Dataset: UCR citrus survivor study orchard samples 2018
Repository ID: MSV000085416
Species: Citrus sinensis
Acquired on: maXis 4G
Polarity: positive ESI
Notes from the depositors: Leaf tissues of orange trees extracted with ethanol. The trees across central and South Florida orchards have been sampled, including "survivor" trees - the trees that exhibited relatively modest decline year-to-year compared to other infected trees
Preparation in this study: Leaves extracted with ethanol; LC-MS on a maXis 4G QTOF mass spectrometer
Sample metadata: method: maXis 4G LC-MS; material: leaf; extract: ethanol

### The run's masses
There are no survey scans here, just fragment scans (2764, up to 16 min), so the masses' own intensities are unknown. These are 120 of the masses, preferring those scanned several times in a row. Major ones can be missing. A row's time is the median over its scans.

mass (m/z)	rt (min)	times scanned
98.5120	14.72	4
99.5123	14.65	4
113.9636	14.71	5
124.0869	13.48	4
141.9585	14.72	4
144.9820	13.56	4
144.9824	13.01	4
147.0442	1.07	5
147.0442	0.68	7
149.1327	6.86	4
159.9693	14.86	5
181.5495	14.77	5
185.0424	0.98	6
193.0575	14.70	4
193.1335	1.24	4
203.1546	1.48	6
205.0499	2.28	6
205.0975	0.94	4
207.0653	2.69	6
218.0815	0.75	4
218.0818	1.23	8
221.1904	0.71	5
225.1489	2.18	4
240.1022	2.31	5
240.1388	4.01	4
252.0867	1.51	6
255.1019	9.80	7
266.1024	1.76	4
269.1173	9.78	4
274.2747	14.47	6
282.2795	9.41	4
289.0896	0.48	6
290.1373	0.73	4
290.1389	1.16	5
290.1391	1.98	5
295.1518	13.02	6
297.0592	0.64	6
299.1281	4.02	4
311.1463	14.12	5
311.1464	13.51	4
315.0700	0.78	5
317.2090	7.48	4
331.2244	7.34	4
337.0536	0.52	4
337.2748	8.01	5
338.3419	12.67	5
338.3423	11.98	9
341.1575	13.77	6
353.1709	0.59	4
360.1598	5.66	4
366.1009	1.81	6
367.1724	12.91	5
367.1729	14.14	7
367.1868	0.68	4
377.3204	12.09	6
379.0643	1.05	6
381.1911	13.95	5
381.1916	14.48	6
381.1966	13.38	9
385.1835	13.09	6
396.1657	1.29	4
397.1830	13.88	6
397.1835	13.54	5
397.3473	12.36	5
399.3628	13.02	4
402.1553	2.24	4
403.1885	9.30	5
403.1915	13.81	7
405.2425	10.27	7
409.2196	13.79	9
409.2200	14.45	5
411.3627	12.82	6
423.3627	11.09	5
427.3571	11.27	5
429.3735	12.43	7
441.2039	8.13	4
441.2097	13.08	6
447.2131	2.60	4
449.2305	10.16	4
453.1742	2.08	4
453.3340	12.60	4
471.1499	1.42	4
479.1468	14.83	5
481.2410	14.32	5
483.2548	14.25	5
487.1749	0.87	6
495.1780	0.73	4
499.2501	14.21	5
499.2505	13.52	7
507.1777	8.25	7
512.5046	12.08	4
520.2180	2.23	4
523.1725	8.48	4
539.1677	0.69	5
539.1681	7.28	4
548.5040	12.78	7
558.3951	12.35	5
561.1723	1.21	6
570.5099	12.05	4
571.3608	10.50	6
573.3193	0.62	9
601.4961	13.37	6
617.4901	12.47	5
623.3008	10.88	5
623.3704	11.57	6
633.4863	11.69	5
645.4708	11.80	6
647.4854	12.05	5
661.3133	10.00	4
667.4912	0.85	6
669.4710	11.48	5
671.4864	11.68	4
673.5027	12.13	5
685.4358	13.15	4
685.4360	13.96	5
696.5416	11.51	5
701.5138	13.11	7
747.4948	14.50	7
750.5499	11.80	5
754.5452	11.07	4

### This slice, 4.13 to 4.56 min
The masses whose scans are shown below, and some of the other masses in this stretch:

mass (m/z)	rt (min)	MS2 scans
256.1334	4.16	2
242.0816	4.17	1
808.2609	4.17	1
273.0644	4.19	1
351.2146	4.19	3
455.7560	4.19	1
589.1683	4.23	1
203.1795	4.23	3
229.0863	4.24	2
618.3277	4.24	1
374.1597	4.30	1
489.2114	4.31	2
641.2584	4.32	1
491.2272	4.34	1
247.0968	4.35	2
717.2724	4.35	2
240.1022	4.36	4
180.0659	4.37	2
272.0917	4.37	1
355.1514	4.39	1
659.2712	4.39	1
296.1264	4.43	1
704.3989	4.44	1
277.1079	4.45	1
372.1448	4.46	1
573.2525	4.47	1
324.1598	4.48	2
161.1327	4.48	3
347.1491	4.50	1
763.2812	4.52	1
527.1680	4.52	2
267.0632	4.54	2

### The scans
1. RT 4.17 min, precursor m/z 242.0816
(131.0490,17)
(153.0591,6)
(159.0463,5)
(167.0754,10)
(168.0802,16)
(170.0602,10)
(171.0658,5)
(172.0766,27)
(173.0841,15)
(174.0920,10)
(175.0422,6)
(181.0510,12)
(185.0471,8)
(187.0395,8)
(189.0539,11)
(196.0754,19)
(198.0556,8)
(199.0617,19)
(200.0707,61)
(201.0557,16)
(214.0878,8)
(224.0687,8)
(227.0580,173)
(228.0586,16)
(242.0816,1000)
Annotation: C14H12NO3+; most likely C14H11NO3 as [M+H]+. No structure assigned.
Assigned peaks:
  131.0490: C9H7O+
  168.0802: C12H10N+
  170.0602: C11H8NO+
  187.0395: C11H7O3+
  189.0539: C11H9O3+
  196.0754: C13H10NO+
  198.0556: C12H8NO2+
  199.0617: C12H9NO2+•
  200.0707: C12H10NO2+
  227.0580: C13H9NO3+•
  242.0816: C14H12NO3+ precursor
Ranked candidates for C14H11NO3 [M+H]+:
  1,3-dihydroxy-N-methylacridone, Cn1c2ccccc2c(=O)c2c(O)cc(O)cc21: 49%
  3,8-dihydroxy-5-methylphenanthridin-6-one, Cn1c(=O)c2cc(O)ccc2c2ccc(O)cc21: 6%
  1,3-dihydroxy-8-methyl-10H-acridin-9-one, Cc1cccc2[nH]c3cc(O)cc(O)c3c(=O)c12: 5%
  not listed: 40%

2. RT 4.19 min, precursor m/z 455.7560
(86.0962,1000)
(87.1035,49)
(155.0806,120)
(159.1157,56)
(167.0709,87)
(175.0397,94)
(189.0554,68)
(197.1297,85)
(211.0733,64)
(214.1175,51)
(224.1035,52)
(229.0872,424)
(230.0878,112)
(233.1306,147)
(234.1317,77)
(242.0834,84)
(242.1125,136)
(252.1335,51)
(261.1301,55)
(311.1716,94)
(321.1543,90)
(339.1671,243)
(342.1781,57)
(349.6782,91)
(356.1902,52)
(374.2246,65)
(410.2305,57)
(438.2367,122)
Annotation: By mass alone: 167.0709 C9H11O3+, 86.0962 C5H12N+. Formula: undetermined. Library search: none.

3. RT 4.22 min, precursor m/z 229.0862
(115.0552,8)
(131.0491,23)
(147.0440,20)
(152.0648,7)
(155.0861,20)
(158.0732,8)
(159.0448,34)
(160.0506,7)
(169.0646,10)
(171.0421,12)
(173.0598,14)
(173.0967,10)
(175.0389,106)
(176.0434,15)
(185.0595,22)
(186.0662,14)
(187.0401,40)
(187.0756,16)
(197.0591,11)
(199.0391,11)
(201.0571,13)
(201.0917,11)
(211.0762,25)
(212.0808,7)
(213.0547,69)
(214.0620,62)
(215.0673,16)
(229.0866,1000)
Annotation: The ion is C14H13O3+.
Assigned peaks:
  131.0491: C9H7O+
  147.0440: C9H7O2+
  155.0861: C12H11+
  159.0448: C10H7O2+
  169.0646: C12H9O+
  173.0598: C11H9O2+
  173.0967: C12H13O+
  175.0389: C10H7O3+
  185.0595: C12H9O2+
  187.0756: C12H11O2+
  197.0591: C13H9O2+
  199.0391: C12H7O3+
  201.0917: C13H13O2+
  211.0762: C14H11O2+
  213.0547: C13H9O3+
  214.0620: C13H10O3+•
  229.0866: C14H13O3+ precursor

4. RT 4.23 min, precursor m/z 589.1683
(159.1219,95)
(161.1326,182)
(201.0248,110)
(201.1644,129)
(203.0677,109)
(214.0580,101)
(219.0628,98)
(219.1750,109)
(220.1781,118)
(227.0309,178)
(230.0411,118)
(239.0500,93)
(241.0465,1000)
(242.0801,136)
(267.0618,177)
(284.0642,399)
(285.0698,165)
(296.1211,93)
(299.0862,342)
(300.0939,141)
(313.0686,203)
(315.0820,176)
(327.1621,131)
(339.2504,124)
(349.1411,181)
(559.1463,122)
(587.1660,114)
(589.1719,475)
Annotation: By mass alone: 161.1326 C12H17+. Formula: undetermined. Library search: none.

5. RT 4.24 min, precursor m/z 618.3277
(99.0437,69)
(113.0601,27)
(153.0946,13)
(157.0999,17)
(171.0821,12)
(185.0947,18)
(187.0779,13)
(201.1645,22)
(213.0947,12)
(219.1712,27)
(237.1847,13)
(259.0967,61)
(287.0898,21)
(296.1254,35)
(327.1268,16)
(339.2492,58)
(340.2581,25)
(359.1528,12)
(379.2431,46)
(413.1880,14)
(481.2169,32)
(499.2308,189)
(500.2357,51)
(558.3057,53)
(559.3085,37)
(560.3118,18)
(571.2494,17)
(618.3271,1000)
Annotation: Precursor loses C2H4O2 to 558.3057. By mass alone: 113.0601 C6H9O2+. Formula: undetermined. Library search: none.

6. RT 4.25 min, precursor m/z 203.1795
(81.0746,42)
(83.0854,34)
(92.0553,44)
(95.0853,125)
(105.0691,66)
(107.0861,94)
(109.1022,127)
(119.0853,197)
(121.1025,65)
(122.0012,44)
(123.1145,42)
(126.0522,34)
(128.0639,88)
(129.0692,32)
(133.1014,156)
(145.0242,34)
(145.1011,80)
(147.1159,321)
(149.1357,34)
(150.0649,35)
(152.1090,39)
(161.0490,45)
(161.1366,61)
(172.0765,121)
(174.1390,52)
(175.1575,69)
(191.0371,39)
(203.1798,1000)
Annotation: The ion is C15H23+.
Assigned peaks:
  83.0854: C6H11+
  95.0853: C7H11+
  105.0691: C8H9+
  107.0861: C8H11+
  119.0853: C9H11+
  133.1014: C10H13+
  145.1011: C11H13+
  147.1159: C11H15+
  203.1798: C15H23+ precursor

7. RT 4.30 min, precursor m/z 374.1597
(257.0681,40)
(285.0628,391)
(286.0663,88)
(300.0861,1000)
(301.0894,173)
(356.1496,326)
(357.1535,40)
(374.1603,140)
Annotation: C20H24NO6+; most likely C20H23NO6 as [M+H]+. No structure assigned.
Assigned peaks:
  285.0628: C15H11NO5+•
  300.0861: C16H14NO5+
  356.1496: C20H22NO5+
  374.1603: C20H24NO6+ precursor

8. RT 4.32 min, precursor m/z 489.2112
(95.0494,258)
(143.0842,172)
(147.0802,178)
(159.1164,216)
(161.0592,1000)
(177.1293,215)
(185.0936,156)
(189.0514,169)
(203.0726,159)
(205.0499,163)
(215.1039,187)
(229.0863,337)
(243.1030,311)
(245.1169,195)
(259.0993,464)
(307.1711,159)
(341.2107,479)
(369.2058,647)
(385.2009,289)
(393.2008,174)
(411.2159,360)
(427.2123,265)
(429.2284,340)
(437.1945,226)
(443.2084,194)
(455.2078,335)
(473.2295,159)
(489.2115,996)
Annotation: Best ion formula, uncertain: C26H33O9+.
Assigned peaks:
  95.0494: C6H7O+
  147.0802: C10H11O+
  159.1164: C12H15+
  161.0592: C10H9O2+
  205.0499: C11H9O4+
  229.0863: C14H13O3+
  245.1169: C15H17O3+
  341.2107: C22H29O3+
  369.2058: C23H29O4+
  385.2009: C23H29O5+
  411.2159: C25H31O5+
  427.2123: C25H31O6+
  489.2115: C26H33O9+ precursor

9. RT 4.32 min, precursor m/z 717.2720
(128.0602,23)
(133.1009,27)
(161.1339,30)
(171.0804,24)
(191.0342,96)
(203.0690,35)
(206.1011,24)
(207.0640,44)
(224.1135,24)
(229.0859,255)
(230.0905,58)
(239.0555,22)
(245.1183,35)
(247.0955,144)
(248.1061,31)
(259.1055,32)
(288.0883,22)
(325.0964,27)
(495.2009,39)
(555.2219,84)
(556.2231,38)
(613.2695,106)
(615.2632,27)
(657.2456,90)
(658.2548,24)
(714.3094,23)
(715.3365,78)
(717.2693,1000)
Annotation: Best ion formula, uncertain: C34H46NaO15+. This scan alone may not settle the call.
Assigned peaks:
  133.1009: C10H13+
  171.0804: C12H11O+
  191.0342: C10H7O4+
  229.0859: C14H13O3+
  239.0555: C11H11O6+
  247.0955: C14H15O4+
  717.2693: C34H46NaO15+ precursor
Ranked candidates for C34H46O15 [M+Na]+:
  Nomilin glucoside, CC(=O)OC1CC(=O)OC(C)(C)C2CC(=O)C3(C)C(CCC(C)(C(OC4OC(CO)C(O)C(O)C4O)c4ccoc4)C34OC4C(=O)O)C12C: 15%
  CC(=O)OC(CC(=O)O)C1(C)C(C(C)(C)OC2OC(CO)C(O)C(O)C2O)CC(=O)C2(C)C1CCC1(C)C(c3ccoc3)OC(=O)C3OC312: 4%
  not listed: 81%

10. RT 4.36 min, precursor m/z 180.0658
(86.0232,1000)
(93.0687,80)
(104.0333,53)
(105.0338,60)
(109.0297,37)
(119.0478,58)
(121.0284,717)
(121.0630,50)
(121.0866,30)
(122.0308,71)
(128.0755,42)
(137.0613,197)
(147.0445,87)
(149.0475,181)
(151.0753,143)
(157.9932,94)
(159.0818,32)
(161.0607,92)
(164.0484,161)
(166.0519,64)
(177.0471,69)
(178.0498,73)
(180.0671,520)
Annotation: C9H10NO3+; most likely C9H9NO3 as [M+H]+. No structure assigned.
Assigned peaks:
  86.0232: C3H4NO2+
  104.0333: C3H6NO3+
  105.0338: C7H5O+
  121.0284: C7H5O2+
  149.0475: C8H7NO2+•
  180.0671: C9H10NO3+ precursor
Ranked candidates for C9H9NO3 [M+H]+:
  N-Acetyl-2-hydroxybenzamide, CC(=O)NC(=O)c1ccccc1O: 24%
  1-(4-hydroxyphenyl)-2-methoxyiminoethanone, CON=CC(=O)c1ccc(O)cc1: 7%
  not listed: 69%

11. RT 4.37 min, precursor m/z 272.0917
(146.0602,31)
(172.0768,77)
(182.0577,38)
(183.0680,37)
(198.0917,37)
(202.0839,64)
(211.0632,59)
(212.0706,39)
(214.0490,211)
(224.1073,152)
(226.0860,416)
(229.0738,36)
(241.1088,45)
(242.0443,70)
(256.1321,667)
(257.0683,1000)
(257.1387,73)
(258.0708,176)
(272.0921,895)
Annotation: C15H14NO4+; most likely C15H13NO4 as [M+H]+. No structure assigned.
Assigned peaks:
  214.0490: C12H8NO3+
  226.0860: C14H12NO2+
  242.0443: C13H8NO4+
  257.0683: C14H11NO4+•
  272.0921: C15H14NO4+ precursor

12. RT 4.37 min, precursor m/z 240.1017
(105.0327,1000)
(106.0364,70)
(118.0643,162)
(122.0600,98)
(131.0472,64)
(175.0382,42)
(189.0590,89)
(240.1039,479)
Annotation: Best ion formula, uncertain: C15H14NO2+. This scan alone may not settle the call.
Assigned peaks:
  105.0327: C7H5O+
  118.0643: C8H8N+
  122.0600: C7H8NO+
  240.1039: C15H14NO2+ precursor

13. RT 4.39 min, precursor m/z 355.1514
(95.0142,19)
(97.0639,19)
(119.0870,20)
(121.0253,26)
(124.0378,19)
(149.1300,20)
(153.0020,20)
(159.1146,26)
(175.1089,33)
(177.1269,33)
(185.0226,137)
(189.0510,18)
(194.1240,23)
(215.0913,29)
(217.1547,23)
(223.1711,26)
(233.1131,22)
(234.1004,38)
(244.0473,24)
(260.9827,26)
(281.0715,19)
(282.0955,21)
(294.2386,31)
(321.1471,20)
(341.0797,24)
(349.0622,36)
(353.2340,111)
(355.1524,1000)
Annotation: Best ion formula, uncertain: C19H24NaO5+.

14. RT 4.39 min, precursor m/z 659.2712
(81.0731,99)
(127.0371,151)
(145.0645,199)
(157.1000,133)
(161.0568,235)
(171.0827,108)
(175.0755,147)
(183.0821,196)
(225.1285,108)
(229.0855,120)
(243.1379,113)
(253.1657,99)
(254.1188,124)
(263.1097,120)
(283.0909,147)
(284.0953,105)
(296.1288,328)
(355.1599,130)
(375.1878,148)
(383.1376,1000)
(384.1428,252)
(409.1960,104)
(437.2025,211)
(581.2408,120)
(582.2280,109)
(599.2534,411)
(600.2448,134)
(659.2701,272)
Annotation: Best ion formula, uncertain: C32H44NaO13+. This scan alone may not settle the call.

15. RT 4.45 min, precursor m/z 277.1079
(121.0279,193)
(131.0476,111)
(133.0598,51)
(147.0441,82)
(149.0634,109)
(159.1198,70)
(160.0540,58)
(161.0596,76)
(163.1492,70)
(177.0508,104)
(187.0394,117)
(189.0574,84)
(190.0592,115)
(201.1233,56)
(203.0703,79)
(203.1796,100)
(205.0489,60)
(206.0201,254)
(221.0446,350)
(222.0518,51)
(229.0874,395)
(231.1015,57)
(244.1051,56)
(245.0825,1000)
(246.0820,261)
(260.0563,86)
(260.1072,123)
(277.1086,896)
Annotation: Precursor loses CH4O to 245.0825, C4H8 to 221.0446. Formula: undetermined. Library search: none.

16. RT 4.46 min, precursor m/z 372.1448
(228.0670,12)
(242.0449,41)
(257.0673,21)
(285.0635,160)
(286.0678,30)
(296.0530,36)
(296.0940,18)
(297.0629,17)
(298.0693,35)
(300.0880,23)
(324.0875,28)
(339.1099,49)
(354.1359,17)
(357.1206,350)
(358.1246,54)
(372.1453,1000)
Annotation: Best ion formula, uncertain: C20H22NO6+.
Assigned peaks:
  242.0449: C13H8NO4+
  285.0635: C15H11NO5+•
  324.0875: C18H14NO5+
  339.1099: C19H17NO5+•
  357.1206: C19H19NO6+•
  372.1453: C20H22NO6+ precursor

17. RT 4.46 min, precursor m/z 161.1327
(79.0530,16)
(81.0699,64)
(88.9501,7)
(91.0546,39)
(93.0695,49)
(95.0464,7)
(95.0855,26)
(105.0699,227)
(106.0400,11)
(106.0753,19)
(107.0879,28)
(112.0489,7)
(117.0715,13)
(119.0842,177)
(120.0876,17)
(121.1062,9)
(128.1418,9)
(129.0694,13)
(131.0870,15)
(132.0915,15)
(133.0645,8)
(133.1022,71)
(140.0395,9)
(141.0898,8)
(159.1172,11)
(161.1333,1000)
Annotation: The ion is C12H17+. This scan alone may not settle the call.
Assigned peaks:
  81.0699: C6H9+
  91.0546: C7H7+
  93.0695: C7H9+
  95.0855: C7H11+
  105.0699: C8H9+
  161.1333: C12H17+ precursor
Ranked candidates for C12H18O [M+H-H2O]+:
  1-ethenyl-2-methyl-5-prop-1-en-2-ylcyclohex-2-en-1-ol, C=CC1(O)CC(C(=C)C)CC=C1C: 12%
  CC1(C)C2CC=C(C3(O)CC3)C1C2: 6%
  3-(6,6-dimethyl-2-bicyclo[3.1.1]hept-2-enyl)prop-2-en-1-ol, CC1(C)C2CC=C(C=CCO)C1C2: 3%
  4,7-dimethyl-2,3,4,4a,5,6-hexahydronaphthalen-2-ol, CC1=CC2=CC(O)CC(C)C2CC1: 3%
  not listed: 76%

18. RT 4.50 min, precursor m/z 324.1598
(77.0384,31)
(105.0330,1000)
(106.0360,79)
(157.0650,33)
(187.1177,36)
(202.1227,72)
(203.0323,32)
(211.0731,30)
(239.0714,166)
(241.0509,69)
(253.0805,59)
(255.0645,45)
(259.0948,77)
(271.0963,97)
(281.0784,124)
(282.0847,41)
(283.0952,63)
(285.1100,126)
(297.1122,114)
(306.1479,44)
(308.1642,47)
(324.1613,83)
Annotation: Best ion formula, uncertain: C20H22NO3+. This scan alone may not settle the call.
Assigned peaks:
  105.0330: C7H5O+
  202.1227: C13H16NO+
  306.1479: C20H20NO2+
  324.1613: C20H22NO3+ precursor

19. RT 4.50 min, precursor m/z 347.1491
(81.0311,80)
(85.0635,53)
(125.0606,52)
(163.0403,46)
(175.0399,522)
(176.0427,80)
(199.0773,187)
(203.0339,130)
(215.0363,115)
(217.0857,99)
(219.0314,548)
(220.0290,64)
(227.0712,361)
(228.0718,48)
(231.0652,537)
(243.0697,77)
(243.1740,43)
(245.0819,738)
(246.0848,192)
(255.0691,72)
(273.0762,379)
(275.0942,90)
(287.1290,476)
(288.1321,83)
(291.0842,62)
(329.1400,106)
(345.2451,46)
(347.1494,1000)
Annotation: The ion is C19H23O6+. This scan alone may not settle the call.

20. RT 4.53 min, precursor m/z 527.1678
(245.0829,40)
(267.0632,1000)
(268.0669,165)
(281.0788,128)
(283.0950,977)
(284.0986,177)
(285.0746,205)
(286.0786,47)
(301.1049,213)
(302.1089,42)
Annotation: C29H28NaO8+; most likely C29H28O8 as [M+Na]+. No structure assigned.
Assigned peaks:
  267.0632: C14H12NaO4+
  281.0788: C15H14NaO4+
  285.0746: C16H13O5+
  301.1049: C15H18NaO5+

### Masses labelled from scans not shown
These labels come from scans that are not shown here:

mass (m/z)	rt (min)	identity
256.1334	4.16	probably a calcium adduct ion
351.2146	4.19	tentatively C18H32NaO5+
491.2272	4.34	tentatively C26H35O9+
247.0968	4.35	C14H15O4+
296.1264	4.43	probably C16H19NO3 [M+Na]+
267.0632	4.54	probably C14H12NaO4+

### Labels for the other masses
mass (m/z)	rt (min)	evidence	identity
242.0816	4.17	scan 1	probably C14H11NO3 [M+H]+
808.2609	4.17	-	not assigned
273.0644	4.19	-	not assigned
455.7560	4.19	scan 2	not assigned
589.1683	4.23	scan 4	not assigned
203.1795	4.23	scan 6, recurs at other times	C15H23+ (perhaps background, or a peak's tail)
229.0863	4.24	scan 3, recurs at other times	C14H13O3+ (perhaps background, or a peak's tail)
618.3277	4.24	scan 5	not assigned
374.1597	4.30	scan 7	probably C20H23NO6 [M+H]+
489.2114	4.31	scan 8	tentatively C26H33O9+
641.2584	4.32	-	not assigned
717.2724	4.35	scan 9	tentatively C34H46NaO15+
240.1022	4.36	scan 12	tentatively C15H14NO2+
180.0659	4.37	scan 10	probably C9H9NO3 [M+H]+
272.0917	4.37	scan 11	probably C15H13NO4 [M+H]+
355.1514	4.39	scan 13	tentatively C19H24NaO5+
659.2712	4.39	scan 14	tentatively C32H44NaO13+
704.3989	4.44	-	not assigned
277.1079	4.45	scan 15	not assigned
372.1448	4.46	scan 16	tentatively C20H22NO6+
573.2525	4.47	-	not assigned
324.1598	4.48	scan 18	tentatively C20H22NO3+
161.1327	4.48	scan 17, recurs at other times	probably C12H17+ (perhaps background, or a peak's tail)
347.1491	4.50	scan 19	probably C19H23O6+
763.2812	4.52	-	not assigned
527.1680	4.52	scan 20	probably C29H28O8 [M+Na]+